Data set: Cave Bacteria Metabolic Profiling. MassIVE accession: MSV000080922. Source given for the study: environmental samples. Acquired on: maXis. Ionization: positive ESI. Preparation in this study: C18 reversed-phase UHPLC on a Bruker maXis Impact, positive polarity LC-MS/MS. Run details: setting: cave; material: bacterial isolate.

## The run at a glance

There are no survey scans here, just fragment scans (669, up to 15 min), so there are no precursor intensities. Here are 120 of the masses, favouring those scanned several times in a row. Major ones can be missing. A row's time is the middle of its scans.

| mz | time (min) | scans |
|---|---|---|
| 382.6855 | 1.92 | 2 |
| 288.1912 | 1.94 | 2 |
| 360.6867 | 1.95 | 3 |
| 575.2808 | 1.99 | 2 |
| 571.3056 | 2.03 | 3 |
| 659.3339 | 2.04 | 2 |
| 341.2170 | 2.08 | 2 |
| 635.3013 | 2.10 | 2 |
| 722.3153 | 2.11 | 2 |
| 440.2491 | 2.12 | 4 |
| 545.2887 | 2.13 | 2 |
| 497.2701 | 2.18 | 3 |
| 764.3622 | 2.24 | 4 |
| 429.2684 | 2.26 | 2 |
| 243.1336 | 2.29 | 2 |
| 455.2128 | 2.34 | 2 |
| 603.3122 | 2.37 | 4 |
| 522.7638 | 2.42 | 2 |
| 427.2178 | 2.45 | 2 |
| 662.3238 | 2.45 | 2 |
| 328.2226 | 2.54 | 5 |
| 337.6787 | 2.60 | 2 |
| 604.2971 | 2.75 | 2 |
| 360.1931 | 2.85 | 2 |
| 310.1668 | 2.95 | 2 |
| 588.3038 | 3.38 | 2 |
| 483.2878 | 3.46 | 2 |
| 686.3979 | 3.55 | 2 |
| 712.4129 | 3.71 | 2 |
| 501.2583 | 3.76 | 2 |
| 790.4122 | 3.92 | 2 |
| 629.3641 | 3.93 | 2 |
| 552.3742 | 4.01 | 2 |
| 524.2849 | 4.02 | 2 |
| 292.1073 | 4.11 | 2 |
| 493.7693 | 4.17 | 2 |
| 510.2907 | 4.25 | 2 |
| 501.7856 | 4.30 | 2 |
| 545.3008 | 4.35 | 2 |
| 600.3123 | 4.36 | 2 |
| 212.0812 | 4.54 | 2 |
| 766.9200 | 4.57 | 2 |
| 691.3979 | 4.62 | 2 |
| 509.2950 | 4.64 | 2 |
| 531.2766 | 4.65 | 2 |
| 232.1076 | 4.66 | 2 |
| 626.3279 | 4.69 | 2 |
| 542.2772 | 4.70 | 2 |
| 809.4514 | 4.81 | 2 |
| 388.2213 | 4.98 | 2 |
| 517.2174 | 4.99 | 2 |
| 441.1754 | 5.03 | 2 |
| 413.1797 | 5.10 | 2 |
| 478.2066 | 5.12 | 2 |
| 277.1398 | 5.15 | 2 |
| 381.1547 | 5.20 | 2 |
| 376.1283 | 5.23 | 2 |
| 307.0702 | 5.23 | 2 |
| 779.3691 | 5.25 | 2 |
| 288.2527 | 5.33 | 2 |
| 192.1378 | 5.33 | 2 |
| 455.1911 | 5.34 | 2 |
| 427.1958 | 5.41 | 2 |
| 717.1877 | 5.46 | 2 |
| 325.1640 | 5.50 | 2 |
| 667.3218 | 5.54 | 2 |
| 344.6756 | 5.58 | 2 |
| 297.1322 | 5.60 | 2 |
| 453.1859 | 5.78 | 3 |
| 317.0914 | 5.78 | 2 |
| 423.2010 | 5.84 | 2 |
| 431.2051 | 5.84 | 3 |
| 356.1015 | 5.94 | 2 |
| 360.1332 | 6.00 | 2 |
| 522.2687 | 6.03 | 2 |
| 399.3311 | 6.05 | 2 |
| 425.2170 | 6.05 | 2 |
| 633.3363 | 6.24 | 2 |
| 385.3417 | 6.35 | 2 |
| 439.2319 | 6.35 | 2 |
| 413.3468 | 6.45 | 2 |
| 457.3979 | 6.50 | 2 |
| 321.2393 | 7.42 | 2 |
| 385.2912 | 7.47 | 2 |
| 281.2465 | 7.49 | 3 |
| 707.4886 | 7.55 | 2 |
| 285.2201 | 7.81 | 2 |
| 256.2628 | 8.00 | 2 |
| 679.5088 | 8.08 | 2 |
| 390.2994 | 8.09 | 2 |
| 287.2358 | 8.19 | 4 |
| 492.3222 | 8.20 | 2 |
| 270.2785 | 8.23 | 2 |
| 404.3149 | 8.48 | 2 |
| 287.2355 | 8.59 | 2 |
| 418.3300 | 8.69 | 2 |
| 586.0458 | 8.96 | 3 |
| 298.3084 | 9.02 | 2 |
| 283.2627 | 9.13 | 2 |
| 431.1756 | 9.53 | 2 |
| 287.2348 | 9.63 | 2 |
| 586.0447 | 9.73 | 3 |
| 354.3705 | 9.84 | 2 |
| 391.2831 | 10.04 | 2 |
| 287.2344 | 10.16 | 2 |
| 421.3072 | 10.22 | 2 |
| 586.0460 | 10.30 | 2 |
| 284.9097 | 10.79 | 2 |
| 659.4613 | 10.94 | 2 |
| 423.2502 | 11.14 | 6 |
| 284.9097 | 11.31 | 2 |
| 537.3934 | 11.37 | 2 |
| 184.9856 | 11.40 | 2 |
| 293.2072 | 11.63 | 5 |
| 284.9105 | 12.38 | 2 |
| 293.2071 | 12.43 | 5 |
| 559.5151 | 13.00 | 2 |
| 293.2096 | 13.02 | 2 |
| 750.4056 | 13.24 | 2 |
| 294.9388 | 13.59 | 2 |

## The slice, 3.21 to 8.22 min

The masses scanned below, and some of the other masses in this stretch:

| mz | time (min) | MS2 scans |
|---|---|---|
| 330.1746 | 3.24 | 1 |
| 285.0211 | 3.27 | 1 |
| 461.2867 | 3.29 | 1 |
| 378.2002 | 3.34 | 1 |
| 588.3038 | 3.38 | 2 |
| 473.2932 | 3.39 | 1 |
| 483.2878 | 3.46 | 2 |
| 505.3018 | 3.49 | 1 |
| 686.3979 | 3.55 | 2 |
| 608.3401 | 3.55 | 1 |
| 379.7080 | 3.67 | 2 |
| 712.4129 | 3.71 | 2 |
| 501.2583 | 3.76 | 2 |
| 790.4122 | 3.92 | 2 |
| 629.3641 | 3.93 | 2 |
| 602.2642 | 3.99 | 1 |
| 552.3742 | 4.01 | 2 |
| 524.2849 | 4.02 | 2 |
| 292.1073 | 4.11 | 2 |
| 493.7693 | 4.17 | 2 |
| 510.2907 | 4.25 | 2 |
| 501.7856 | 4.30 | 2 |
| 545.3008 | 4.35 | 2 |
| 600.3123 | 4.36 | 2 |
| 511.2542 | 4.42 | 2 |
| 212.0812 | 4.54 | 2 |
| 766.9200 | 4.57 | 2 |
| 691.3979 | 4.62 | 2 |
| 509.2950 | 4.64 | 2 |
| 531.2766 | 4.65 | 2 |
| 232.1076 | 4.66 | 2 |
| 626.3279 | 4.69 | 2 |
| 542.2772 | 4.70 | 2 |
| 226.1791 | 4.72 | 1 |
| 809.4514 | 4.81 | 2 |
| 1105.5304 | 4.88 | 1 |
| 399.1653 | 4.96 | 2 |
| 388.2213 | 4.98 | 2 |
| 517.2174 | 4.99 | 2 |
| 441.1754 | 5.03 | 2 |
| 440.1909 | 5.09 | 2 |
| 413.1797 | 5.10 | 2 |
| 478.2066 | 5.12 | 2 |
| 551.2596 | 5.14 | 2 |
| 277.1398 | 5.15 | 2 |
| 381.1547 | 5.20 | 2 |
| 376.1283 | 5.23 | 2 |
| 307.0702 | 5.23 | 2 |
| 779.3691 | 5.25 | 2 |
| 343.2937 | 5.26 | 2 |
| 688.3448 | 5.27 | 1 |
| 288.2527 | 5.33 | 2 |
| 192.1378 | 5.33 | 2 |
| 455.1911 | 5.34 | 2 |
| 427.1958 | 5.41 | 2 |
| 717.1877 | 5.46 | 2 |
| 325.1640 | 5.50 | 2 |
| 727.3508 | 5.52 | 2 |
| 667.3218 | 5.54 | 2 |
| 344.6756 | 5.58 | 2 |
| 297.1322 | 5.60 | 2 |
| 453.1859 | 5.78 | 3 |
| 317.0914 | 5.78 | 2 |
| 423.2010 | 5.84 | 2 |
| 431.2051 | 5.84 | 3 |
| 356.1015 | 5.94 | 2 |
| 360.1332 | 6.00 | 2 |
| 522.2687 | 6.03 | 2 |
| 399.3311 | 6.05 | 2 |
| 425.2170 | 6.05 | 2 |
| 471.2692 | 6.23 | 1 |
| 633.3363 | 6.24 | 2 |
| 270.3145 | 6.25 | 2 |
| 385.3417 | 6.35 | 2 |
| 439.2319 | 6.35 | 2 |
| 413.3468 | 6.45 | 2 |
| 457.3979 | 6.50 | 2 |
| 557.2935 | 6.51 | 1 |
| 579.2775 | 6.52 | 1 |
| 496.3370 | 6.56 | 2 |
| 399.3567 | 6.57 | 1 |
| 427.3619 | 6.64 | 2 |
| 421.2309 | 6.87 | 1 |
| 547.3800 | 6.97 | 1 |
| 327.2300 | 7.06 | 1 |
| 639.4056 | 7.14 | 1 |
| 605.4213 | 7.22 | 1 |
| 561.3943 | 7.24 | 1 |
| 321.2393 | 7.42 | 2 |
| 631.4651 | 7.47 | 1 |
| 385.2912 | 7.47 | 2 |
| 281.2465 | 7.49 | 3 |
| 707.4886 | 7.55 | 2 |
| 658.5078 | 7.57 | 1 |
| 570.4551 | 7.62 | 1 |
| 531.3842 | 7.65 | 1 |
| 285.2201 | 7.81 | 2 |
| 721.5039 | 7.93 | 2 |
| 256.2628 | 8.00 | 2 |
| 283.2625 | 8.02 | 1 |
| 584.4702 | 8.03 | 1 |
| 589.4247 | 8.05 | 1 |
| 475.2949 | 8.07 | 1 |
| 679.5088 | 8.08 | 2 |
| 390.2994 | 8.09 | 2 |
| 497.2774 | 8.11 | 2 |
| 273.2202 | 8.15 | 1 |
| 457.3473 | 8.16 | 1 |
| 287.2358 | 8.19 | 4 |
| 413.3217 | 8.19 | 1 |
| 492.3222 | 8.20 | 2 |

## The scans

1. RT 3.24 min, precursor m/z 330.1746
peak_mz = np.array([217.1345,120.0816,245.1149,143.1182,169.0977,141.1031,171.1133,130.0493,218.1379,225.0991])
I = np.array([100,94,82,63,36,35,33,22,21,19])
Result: Unknown.

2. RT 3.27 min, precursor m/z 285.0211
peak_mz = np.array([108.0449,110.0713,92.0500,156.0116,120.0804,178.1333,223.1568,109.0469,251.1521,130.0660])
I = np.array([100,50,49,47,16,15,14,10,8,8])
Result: [M+H]+ of C10H9ClN4O2S; best candidate, uncertain: Sulfachloropyridazine, Nc1ccc(S(=O)(=O)Nc2ccc(Cl)nn2)cc1. Likely class: Benzene and substituted derivatives.
Peak assignments:
156.0116 = C6H6NO2S+
130.0660 = C9H8N+
120.0804 = C8H10N+
110.0713 = C5H8N3+
108.0449 = C6H6NO+
92.0500 = C6H6N+
Possible structures for C10H9ClN4O2S [M+H]+ (probability):
Sulfachloropyridazine, Nc1ccc(S(=O)(=O)Nc2ccc(Cl)nn2)cc1, p=0.59
Sulfaclozine, Nc1ccc(S(=O)(=O)Nc2cncc(Cl)n2)cc1, p=0.16
4-amino-N-(4-chloropyrimidin-2-yl)benzenesulfonamide, Nc1ccc(S(=O)(=O)Nc2nccc(Cl)n2)cc1, p=0.12
4-amino-N-(3-chloropyrazin-2-yl)benzenesulfonamide, Nc1ccc(S(=O)(=O)Nc2nccnc2Cl)cc1, p=0.07
4-amino-N-(2-chloropyrimidin-4-yl)benzenesulfonamide, Nc1ccc(S(=O)(=O)Nc2ccnc(Cl)n2)cc1, p=0.03
other, p=0.03

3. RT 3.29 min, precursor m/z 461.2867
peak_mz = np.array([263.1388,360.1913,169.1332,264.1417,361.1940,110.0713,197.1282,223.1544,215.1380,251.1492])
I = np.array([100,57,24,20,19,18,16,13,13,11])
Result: Candidate ion formulas, none certain: C22H41N2O8+, score 0.12.

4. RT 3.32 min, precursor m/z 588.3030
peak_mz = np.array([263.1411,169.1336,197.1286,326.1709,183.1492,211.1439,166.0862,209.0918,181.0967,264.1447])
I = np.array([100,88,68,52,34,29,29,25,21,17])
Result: Tentatively CC(C)C(NC(=O)C1CCCN1)C(=O)NC(CCC(=O)O)C(=O)N1CCCC1C(=O)NC(Cc1ccccc1)C(=O)O or a related isomer (C29H41N5O8, [M+H]+).
Peak assignments:
211.1439 = C11H19N2O2+
209.0918 = C10H13N2O3+
197.1286 = C10H17N2O2+
183.1492 = C10H19N2O+
181.0967 = C9H13N2O2+
169.1336 = C9H17N2O+
166.0862 = C9H12NO2+
Possible structures for C29H41N5O8 [M+H]+ (probability):
CC(C)C(NC(=O)C1CCCN1)C(=O)NC(CCC(=O)O)C(=O)N1CCCC1C(=O)NC(Cc1ccccc1)C(=O)O, p=0.12
other, p=0.88

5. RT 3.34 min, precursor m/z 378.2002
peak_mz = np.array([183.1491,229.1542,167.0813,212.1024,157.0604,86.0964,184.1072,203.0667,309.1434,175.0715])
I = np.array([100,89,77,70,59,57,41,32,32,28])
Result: Fragments with one fitting formula: 86.0964 C5H12N+. Commonly read as 86.0964 (leucine or isoleucine immonium), though other structures fit.

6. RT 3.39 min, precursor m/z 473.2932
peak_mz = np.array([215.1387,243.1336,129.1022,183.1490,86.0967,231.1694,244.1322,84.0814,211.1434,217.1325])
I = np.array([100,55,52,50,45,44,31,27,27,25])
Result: Ion C22H41N4O7+, likely [M+H]+ of C22H40N4O7; structure open. This scan alone may not settle the call.
Peak assignments:
243.1336 = C11H19N2O4+
231.1694 = C11H23N2O3+
217.1325 = C13H17N2O+
215.1387 = C10H19N2O3+
211.1434 = C11H19N2O2+
183.1490 = C10H19N2O+
129.1022 = C6H13N2O+
86.0967 = C5H12N+
84.0814 = C5H10N+

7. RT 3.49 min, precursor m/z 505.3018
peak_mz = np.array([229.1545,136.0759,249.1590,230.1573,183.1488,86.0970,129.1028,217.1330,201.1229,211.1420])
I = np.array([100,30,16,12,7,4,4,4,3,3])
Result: Tentatively CCC(C)C(NC(=O)C1CCCN1C(=O)C(NC(=O)C(N)Cc1ccc(O)cc1)C(C)CC)C(=O)O or a related isomer (C26H40N4O6, [M+H]+).
Peak assignments:
249.1590 = C14H21N2O2+
229.1545 = C11H21N2O3+
183.1488 = C10H19N2O+
136.0759 = C8H10NO+
86.0970 = C5H12N+
Possible structures for C26H40N4O6 [M+H]+ (probability):
CCC(C)C(NC(=O)C1CCCN1C(=O)C(NC(=O)C(N)Cc1ccc(O)cc1)C(C)CC)C(=O)O, p=0.38
CCC(C)C(NC(=O)C1CCCN1C(=O)C(CC(C)C)NC(=O)C(N)Cc1ccc(O)cc1)C(=O)O (in silico), p=0.03
CCC(C)C(NC(=O)C(N)Cc1ccc(O)cc1)C(=O)N1CCCC1C(=O)NC(CC(C)C)C(=O)O (in silico), p=0.03
other, p=0.56

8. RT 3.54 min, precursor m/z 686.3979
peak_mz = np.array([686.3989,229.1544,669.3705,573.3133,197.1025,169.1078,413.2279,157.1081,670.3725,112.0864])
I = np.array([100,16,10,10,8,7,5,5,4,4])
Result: Tentatively CCC(C)C(NC(=O)C1CCCN1C(=O)C(Cc1ccccc1)NC(=O)C1CCCN1C(=O)CNC(=O)C(N)CCCNC(=N)N)C(=O)O or a related isomer (C33H51N9O7, [M+H]+). Likely class: Polypeptides.
Peak assignments:
686.3989 = precursor
669.3705 = C33H49N8O7+ loss of NH3
169.1078 = C7H13N4O+
157.1081 = C6H13N4O+
112.0864 = C5H10N3+

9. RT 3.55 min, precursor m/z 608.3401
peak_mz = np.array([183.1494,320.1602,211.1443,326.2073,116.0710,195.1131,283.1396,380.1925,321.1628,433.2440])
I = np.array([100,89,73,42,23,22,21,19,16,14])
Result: Ion C28H46N7O8+, likely [M+H]+ of C28H45N7O8; structure open.
Peak assignments:
211.1443 = C11H19N2O2+
195.1131 = C10H15N2O2+
183.1494 = C10H19N2O+
116.0710 = C5H10NO2+

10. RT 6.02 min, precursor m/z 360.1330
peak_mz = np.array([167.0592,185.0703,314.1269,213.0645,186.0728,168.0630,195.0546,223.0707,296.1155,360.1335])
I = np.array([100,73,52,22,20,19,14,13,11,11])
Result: [M+H]+ of C21H17N3O3; best candidate, uncertain: O=C(NC(Cc1ccccc1)C(=O)O)c1nccc2c1[nH]c1ccccc12. Likely class: Carboxylic acids and derivatives.
Peak assignments:
360.1335 = precursor
314.1269 = C20H16N3O+ loss of CH2O2
213.0645 = C12H9N2O2+
195.0546 = C12H7N2O+
185.0703 = C11H9N2O+
167.0592 = C11H7N2+
Possible structures for C21H17N3O3 [M+H]+ (probability):
O=C(NC(Cc1ccccc1)C(=O)O)c1nccc2c1[nH]c1ccccc12, p=0.70
O=C(NC(Cc1ccccc1)C(=O)O)c1cc2c(cn1)[nH]c1ccccc12, p=0.06
other, p=0.24

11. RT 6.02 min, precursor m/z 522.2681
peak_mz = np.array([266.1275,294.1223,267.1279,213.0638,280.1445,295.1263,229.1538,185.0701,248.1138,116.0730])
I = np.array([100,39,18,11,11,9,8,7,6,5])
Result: Ion C28H36N5O5+, likely [M+H]+ of C28H35N5O5; structure open.
Peak assignments:
280.1445 = C17H18N3O+
248.1138 = C11H14N5O2+
229.1538 = C11H21N2O3+
185.0701 = C11H9N2O+

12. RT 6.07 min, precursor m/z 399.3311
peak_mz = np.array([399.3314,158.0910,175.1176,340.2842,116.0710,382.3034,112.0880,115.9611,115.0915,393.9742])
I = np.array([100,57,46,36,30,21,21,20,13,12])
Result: Best ion formula, uncertain: C21H43N4O3+. Likely class: Carboxylic acids and derivatives.
Peak assignments:
399.3314 = precursor
382.3034 = C21H40N3O3+ loss of NH3
340.2842 = C20H38NO3+ loss of CH5N3
175.1176 = C6H15N4O2+
158.0910 = C6H12N3O2+
116.0710 = C5H10NO2+
112.0880 = C5H10N3+

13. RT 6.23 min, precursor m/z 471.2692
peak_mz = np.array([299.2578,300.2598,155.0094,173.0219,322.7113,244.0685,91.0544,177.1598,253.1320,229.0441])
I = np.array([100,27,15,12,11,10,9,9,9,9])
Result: Probably LPG 15:0, C21H43O9P, as [M+H]+.
Peak assignments:
299.2578 = C18H35O3+
155.0094 = C3H8O5P+
91.0544 = C7H7+

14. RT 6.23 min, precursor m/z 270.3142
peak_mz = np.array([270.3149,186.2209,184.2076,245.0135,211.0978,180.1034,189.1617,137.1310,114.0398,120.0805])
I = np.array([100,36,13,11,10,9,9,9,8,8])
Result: Best ion formula, uncertain: C18H40N+.

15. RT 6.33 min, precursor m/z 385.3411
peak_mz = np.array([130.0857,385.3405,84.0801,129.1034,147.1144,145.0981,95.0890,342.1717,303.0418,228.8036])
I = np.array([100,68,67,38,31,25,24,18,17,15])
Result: Tentatively Lys-C16:0, CCCCCCCCCCCCCCCC(=O)NC(CCCCN)C(=O)O or a related isomer (C22H44N2O3, [M+H]+).

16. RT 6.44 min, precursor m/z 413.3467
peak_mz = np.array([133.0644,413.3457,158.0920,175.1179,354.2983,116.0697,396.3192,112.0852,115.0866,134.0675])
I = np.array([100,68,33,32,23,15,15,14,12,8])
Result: Likely C16:0 N-Acyl Arginine, CCCCCCCCCCCCCCCC(=O)NC(CCCN=C(N)N)C(=O)O or a close isomer (C22H44N4O3, [M+H]+). Likely class: Carboxylic acids and derivatives.
Peak assignments:
413.3457 = precursor
396.3192 = C22H42N3O3+ loss of NH3
354.2983 = C21H40NO3+ loss of CH5N3
175.1179 = C6H15N4O2+
158.0920 = C6H12N3O2+
133.0644 = C9H9O+
116.0697 = C5H10NO2+
115.0866 = C5H11N2O+
112.0852 = C5H10N3+
Possible structures for C22H44N4O3 [M+H]+ (probability):
C16:0 N-Acyl Arginine, CCCCCCCCCCCCCCCC(=O)NC(CCCN=C(N)N)C(=O)O, p=0.36
other, p=0.64

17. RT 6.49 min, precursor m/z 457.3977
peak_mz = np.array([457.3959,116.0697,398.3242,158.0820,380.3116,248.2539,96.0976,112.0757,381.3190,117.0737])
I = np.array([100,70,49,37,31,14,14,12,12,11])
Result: Mass differences fit C3H9N to 398.3242. Fragments with one fitting formula: 116.0697 C5H10NO2+. Candidate ion formulas, none certain: C26H53N2O4+, score 0.09.

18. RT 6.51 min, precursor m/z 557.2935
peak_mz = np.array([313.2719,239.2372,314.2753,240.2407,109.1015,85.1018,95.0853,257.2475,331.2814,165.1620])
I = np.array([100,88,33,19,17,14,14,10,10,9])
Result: Tentatively the lipid SQMG 16:0 (C25H48O11S, [M+H]+).
Peak assignments:
331.2814 = C19H39O4+
313.2719 = C19H37O3+
257.2475 = C16H33O2+
239.2372 = C16H31O+
165.1620 = C12H21+
109.1015 = C8H13+
95.0853 = C7H11+
85.1018 = C6H13+

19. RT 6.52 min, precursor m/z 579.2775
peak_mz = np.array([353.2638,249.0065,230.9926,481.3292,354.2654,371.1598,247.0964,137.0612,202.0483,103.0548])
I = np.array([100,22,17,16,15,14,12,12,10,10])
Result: Comes out with scan 18, and together they fit one molecule, C25H48O11S, as [M+H]+ there and [M+Na]+ here. Tentatively the lipid SQMG 16:0 (C25H48O11S, [M+Na]+). This scan alone may not settle the call.
Peak assignments:
353.2638 = C19H38NaO4+
137.0612 = C8H9O2+
103.0548 = C8H7+

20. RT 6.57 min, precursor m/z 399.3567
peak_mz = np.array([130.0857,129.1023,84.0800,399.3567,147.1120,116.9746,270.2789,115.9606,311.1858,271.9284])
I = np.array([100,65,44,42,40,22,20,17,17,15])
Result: Best ion formula, uncertain: C23H47N2O3+.

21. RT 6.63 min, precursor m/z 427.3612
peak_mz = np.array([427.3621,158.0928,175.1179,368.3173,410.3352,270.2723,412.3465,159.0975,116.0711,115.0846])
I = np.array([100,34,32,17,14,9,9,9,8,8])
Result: Ion C23H47N4O3+, likely [M+H]+ of C23H46N4O3; structure open. Likely class: Carboxylic acids and derivatives.
Peak assignments:
427.3621 = precursor
410.3352 = C23H44N3O3+ loss of NH3
368.3173 = C22H42NO3+ loss of CH5N3
175.1179 = C6H15N4O2+
158.0928 = C6H12N3O2+
116.0711 = C5H10NO2+

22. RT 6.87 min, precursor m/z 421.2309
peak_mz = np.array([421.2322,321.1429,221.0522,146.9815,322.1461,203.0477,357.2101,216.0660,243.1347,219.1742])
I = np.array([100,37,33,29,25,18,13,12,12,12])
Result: [M+Na]+ of C18H39O7P; best candidate, uncertain: Tri(butoxyethyl)phosphate, CCCCOCCOP(=O)(OCCOCCCC)OCCOCCCC.

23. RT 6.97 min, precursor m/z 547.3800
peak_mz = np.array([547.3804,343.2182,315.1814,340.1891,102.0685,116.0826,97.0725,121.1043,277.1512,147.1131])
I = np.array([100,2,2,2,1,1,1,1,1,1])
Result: Best ion formula, uncertain: C27H56NaO9+. Another ion of the same compound would help confirm this.

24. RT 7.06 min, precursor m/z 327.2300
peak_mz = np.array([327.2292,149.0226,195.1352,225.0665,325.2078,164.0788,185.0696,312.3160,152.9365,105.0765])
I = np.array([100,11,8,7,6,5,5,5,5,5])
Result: Best ion formula, uncertain: C22H31O2+. This scan alone may not settle the call.

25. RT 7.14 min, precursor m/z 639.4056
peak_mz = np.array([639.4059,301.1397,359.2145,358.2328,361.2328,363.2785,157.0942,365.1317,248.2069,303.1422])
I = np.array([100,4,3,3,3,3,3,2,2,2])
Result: Best ion formula, uncertain: C33H60NaO10+. Another ion of the same compound would help confirm this.

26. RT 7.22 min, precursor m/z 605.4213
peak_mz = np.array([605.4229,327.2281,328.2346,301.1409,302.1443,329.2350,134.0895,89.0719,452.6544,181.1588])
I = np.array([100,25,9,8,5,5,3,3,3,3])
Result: Tentatively Polidocanol, CCCCCCCCCCCCOCCOCCOCCOCCOCCOCCOCCOCCOCCO or a related isomer (C30H62O10, [M+Na]+). Another ion of the same compound would help confirm this.
Peak assignments:
605.4229 = precursor
181.1588 = C12H21O+

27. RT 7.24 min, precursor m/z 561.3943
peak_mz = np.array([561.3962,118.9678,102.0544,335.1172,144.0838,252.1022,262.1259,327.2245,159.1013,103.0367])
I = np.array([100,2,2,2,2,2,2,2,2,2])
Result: Best ion formula, uncertain: C28H58NaO9+. Another ion of the same compound would help confirm this.

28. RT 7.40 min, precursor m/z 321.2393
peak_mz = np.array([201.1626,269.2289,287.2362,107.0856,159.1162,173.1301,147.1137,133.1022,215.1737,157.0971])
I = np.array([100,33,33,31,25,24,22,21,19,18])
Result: Best ion formula, uncertain: C20H33O3+.
Peak assignments:
201.1626 = C15H21+
159.1162 = C12H15+
133.1022 = C10H13+
107.0856 = C8H11+

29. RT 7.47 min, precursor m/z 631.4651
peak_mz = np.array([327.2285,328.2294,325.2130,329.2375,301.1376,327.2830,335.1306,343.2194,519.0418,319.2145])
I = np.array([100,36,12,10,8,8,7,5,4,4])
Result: Best ion formula, uncertain: C40H64NaO4+. This scan alone may not settle the call.

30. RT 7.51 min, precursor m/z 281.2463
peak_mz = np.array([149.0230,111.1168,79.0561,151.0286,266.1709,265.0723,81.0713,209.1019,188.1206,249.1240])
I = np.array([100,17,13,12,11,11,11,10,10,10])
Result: Best ion formula, uncertain: C18H33O2+. This scan alone may not settle the call. Much of the strong signal is not assigned to this ion.

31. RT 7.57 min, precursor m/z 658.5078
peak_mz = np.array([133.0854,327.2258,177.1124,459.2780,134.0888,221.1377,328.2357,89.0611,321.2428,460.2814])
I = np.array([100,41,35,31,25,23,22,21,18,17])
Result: Ion C33H72NO11+, likely [M+NH4]+ of C33H68O11; structure open.
Peak assignments:
459.2780 = C20H43O11+
321.2428 = C20H33O3+
221.1377 = C10H21O5+
177.1124 = C8H17O4+
133.0854 = C6H13O3+
89.0611 = C4H9O2+
Possible structures for C33H68O11 [M+NH4]+ (probability):
C13-Alcohol-10-ethoxylate, CCCCCCCCCCCCCOCCOCCOCCOCCOCCOCCOCCOCCOCCOCCO, p=0.32
other, p=0.68

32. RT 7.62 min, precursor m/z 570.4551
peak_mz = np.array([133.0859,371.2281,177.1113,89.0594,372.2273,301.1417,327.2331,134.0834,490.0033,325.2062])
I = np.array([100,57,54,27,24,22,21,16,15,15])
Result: Best ion formula, uncertain: C29H64NO9+. This scan alone may not settle the call.
Peak assignments:
372.2273 = C15H34NO9+
371.2281 = C16H35O9+
177.1113 = C8H17O4+
133.0859 = C6H13O3+
89.0594 = C4H9O2+

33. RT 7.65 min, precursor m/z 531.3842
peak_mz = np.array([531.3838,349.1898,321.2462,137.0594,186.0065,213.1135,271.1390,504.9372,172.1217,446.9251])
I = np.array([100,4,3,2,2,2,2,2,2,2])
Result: Best ion formula, uncertain: C27H56NaO8+. Another ion of the same compound would help confirm this.

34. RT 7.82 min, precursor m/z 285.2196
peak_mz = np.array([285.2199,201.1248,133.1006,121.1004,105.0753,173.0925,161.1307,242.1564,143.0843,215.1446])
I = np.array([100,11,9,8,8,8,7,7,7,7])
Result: Best ion formula, uncertain: C20H29O+. This scan alone may not settle the call.

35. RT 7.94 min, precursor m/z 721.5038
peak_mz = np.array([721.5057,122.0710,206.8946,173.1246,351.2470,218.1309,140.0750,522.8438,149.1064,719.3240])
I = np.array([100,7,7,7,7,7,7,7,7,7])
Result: Best ion formula, uncertain: C38H74O10P+. This scan alone may not settle the call.

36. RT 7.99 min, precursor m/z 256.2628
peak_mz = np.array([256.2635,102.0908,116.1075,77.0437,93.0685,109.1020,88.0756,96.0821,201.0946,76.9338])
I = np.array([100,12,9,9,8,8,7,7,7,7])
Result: Best ion formula, uncertain: C16H34NO+. This scan alone may not settle the call.

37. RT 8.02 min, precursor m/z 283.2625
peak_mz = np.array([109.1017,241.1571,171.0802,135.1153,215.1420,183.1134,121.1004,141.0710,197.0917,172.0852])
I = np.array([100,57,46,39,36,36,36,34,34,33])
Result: Best ion formula, uncertain: C18H35O2+. Much of the strong signal is not assigned to this ion.

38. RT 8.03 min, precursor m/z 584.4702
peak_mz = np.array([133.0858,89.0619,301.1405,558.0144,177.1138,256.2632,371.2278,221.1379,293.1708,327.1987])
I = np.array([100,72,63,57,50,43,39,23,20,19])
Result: Best ion formula, uncertain: C30H66NO9+. This scan alone may not settle the call.

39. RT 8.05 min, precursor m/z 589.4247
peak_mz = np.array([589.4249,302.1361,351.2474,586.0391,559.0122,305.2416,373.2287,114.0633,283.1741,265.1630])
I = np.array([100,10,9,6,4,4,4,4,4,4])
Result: Best ion formula, uncertain: C30H62NaO9+. Another ion of the same compound would help confirm this.

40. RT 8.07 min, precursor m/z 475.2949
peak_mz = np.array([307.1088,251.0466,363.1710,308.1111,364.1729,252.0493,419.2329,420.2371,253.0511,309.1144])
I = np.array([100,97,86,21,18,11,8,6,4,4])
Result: Ion C28H44O4P+, likely [M+H]+ of C28H43O4P; structure open. Likely class: Organic phosphoric acids and derivatives.
Peak assignments:
419.2329 = C24H36O4P+ loss of C4H8
363.1710 = C20H28O4P+
307.1088 = C16H20O4P+

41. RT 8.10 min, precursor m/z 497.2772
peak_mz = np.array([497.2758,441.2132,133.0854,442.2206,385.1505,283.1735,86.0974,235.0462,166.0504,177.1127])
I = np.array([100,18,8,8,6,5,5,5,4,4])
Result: Appears at about the same time as scan 40, and together they fit one molecule, C28H43O4P, as [M+H]+ there and [M+Na]+ here. From this scan alone: Mass differences fit C4H8 to 441.2132. Fragments with one fitting formula: 86.0974 C5H12N+. Commonly read as 86.0974 (leucine or isoleucine immonium), though other structures fit.

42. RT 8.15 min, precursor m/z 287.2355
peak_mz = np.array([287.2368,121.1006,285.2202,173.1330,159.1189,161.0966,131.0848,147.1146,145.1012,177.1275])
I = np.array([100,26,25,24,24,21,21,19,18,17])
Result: Ion C20H31O+, likely [M+H]+ of C20H30O; structure open.

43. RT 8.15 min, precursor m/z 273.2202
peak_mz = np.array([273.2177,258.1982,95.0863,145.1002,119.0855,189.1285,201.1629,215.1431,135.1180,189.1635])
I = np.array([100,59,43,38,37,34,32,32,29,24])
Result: Candidate ion formulas, none certain: C19H29O+, score 0.90. Under C19H29O+: assigned product ions: 215.1431 C15H19O+, 201.1629 C15H21+, 189.1635 C14H21+, 189.1285 C13H17O+, 145.1002 C11H13+, 135.1180 C10H15+, 119.0855 C9H11+, 95.0863 C7H11+.

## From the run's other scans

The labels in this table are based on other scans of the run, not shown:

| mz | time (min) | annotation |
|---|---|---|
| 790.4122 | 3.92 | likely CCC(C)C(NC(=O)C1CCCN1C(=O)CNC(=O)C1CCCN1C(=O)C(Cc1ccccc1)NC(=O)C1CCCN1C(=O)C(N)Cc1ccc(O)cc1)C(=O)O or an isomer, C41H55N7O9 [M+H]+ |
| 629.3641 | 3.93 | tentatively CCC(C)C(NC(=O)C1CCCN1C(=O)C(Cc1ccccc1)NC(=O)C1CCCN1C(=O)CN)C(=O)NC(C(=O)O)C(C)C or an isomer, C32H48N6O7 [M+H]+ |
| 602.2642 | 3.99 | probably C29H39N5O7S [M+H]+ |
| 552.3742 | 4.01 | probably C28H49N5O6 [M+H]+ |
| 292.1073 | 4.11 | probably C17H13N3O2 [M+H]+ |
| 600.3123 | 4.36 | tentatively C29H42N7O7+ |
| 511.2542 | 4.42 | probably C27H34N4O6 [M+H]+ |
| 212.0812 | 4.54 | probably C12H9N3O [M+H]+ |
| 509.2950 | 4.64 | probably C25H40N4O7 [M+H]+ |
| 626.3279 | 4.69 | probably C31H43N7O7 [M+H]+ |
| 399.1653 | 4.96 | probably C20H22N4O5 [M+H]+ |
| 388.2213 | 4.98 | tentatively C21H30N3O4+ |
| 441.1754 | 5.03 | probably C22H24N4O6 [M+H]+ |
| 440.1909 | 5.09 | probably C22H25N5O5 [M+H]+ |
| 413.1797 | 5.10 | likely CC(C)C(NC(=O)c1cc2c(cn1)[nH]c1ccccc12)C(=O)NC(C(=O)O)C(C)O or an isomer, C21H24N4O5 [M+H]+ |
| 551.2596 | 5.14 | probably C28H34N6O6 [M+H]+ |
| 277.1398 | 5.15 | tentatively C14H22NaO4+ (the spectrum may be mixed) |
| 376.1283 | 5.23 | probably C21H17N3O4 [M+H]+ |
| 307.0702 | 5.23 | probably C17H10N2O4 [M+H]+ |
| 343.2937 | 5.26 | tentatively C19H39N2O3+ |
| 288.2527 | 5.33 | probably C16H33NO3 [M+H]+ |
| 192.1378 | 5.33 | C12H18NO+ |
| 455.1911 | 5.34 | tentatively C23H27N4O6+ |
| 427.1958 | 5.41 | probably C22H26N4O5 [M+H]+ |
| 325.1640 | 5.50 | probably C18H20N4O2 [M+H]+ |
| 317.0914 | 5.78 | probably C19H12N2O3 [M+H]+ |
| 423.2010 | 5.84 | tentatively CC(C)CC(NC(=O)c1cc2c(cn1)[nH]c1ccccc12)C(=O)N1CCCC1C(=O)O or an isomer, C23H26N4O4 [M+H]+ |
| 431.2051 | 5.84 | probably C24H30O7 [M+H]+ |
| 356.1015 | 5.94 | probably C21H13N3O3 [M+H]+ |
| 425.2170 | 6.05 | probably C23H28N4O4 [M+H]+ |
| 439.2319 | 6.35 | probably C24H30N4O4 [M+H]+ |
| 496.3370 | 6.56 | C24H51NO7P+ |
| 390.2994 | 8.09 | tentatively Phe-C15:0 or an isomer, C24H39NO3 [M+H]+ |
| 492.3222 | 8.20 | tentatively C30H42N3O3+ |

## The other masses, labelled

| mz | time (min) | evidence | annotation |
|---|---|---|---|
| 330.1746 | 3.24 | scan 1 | not assigned |
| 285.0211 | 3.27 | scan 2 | tentatively Sulfachloropyridazine, C10H9ClN4O2S [M+H]+, often an added standard |
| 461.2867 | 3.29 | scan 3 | not assigned |
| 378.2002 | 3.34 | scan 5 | not assigned |
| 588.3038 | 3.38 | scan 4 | tentatively CC(C)C(NC(=O)C1CCCN1)C(=O)NC(CCC(=O)O)C(=O)N1CCCC1C(=O)NC(Cc1ccccc1)C(=O)O or an isomer, C29H41N5O8 [M+H]+ |
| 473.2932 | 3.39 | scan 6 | probably C22H40N4O7 [M+H]+ |
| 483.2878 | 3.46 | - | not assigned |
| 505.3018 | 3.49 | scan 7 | tentatively CCC(C)C(NC(=O)C1CCCN1C(=O)C(NC(=O)C(N)Cc1ccc(O)cc1)C(C)CC)C(=O)O or an isomer, C26H40N4O6 [M+H]+ |
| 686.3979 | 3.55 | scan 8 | tentatively CCC(C)C(NC(=O)C1CCCN1C(=O)C(Cc1ccccc1)NC(=O)C1CCCN1C(=O)CNC(=O)C(N)CCCNC(=N)N)C(=O)O or an isomer, C33H51N9O7 [M+H]+ |
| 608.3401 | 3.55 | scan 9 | probably C28H45N7O8 [M+H]+ |
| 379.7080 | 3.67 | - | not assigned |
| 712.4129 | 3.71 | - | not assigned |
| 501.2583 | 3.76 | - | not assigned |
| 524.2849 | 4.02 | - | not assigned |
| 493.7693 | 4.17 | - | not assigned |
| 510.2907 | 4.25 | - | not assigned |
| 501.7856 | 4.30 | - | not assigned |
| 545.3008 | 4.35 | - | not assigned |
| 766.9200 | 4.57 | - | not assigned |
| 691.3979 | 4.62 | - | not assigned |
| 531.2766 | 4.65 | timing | probably [M+Na]+ of the molecule that gives 509.2950 (C25H40N4O7) |
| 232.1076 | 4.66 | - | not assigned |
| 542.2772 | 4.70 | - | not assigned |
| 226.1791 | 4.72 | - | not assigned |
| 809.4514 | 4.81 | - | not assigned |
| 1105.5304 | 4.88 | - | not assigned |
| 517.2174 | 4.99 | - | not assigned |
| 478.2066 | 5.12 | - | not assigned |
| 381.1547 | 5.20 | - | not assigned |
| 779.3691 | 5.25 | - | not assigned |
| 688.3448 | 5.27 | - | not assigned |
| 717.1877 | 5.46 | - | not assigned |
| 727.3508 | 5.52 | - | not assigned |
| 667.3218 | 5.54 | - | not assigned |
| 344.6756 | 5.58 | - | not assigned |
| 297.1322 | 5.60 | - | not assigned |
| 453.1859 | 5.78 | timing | probably [M+Na]+ of the molecule that gives 431.2051 (C24H30O7) |
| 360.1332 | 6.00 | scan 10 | tentatively O=C(NC(Cc1ccccc1)C(=O)O)c1nccc2c1[nH]c1ccccc12, C21H17N3O3 [M+H]+ |
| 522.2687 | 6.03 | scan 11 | probably C28H35N5O5 [M+H]+ |
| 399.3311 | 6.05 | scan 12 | tentatively C21H43N4O3+ |
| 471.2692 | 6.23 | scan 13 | likely LPG 15:0, C21H43O9P [M+H]+ |
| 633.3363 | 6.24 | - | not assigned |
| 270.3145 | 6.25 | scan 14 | tentatively C18H40N+ |
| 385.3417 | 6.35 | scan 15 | tentatively Lys-C16:0 or an isomer, C22H44N2O3 [M+H]+ |
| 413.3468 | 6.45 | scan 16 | likely C16:0 N-Acyl Arginine or an isomer, C22H44N4O3 [M+H]+ |
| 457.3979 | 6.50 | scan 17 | not assigned |
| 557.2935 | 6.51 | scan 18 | tentatively SQMG 16:0, C25H48O11S [M+H]+ |
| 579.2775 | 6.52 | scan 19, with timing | probably [M+Na]+ of the molecule that gives 557.2935 (tentatively SQMG 16:0) |
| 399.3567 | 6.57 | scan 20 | tentatively C23H47N2O3+ |
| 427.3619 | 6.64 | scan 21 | probably C23H46N4O3 [M+H]+ |
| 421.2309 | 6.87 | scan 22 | tentatively Tri(butoxyethyl)phosphate, C18H39O7P [M+Na]+, usually a lab contaminant |
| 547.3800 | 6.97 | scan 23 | tentatively C27H56NaO9+ |
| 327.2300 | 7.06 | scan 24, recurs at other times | tentatively C22H31O2+ (perhaps background, or a peak's tail) |
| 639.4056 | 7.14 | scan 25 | tentatively C33H60NaO10+ |
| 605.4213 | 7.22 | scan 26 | tentatively Polidocanol or an isomer, C30H62O10 [M+Na]+, usually a lab contaminant |
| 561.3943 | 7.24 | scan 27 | tentatively C28H58NaO9+ |
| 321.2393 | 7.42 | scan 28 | tentatively C20H33O3+ |
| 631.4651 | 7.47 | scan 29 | tentatively C40H64NaO4+ |
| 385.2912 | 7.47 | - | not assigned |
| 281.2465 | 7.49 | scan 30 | tentatively C18H33O2+ (the spectrum may be mixed) |
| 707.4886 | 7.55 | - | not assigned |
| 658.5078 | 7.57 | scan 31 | probably C33H68O11 [M+NH4]+ |
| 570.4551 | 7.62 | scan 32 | tentatively C29H64NO9+ |
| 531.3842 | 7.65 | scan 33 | tentatively C27H56NaO8+ |
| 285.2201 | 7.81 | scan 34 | tentatively C20H29O+ |
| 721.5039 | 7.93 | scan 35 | tentatively C38H74O10P+ |
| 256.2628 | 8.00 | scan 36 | tentatively C16H34NO+ |
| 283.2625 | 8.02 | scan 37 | tentatively C18H35O2+ (the spectrum may be mixed) |
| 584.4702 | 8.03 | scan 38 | tentatively C30H66NO9+ |
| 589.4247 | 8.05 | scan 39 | tentatively C30H62NaO9+ |
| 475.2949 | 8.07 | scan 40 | probably C28H43O4P [M+H]+ |
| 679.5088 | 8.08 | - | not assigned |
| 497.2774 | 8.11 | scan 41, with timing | probably [M+Na]+ of the molecule that gives 475.2949 (C28H43O4P) |
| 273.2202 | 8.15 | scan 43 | not assigned |
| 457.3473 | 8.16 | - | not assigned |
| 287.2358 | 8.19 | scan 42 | probably C20H30O [M+H]+ |
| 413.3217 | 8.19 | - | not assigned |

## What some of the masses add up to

- At 4.64 min, 2 masses probably come from one molecule, C25H40N4O7: 509.2950 [M+H]+ and 531.2766 [M+Na]+.
- At 5.84 min, 2 masses probably come from one molecule, C24H30O7: 431.2051 [M+H]+ and 453.1859 [M+Na]+.
- At 6.51 min, 2 masses probably come from one molecule, tentatively SQMG 16:0 (C25H48O11S): 557.2935 [M+H]+ and 579.2775 [M+Na]+.
- At 8.07 min, 2 masses probably come from one molecule, C28H43O4P: 475.2949 [M+H]+ and 497.2774 [M+Na]+.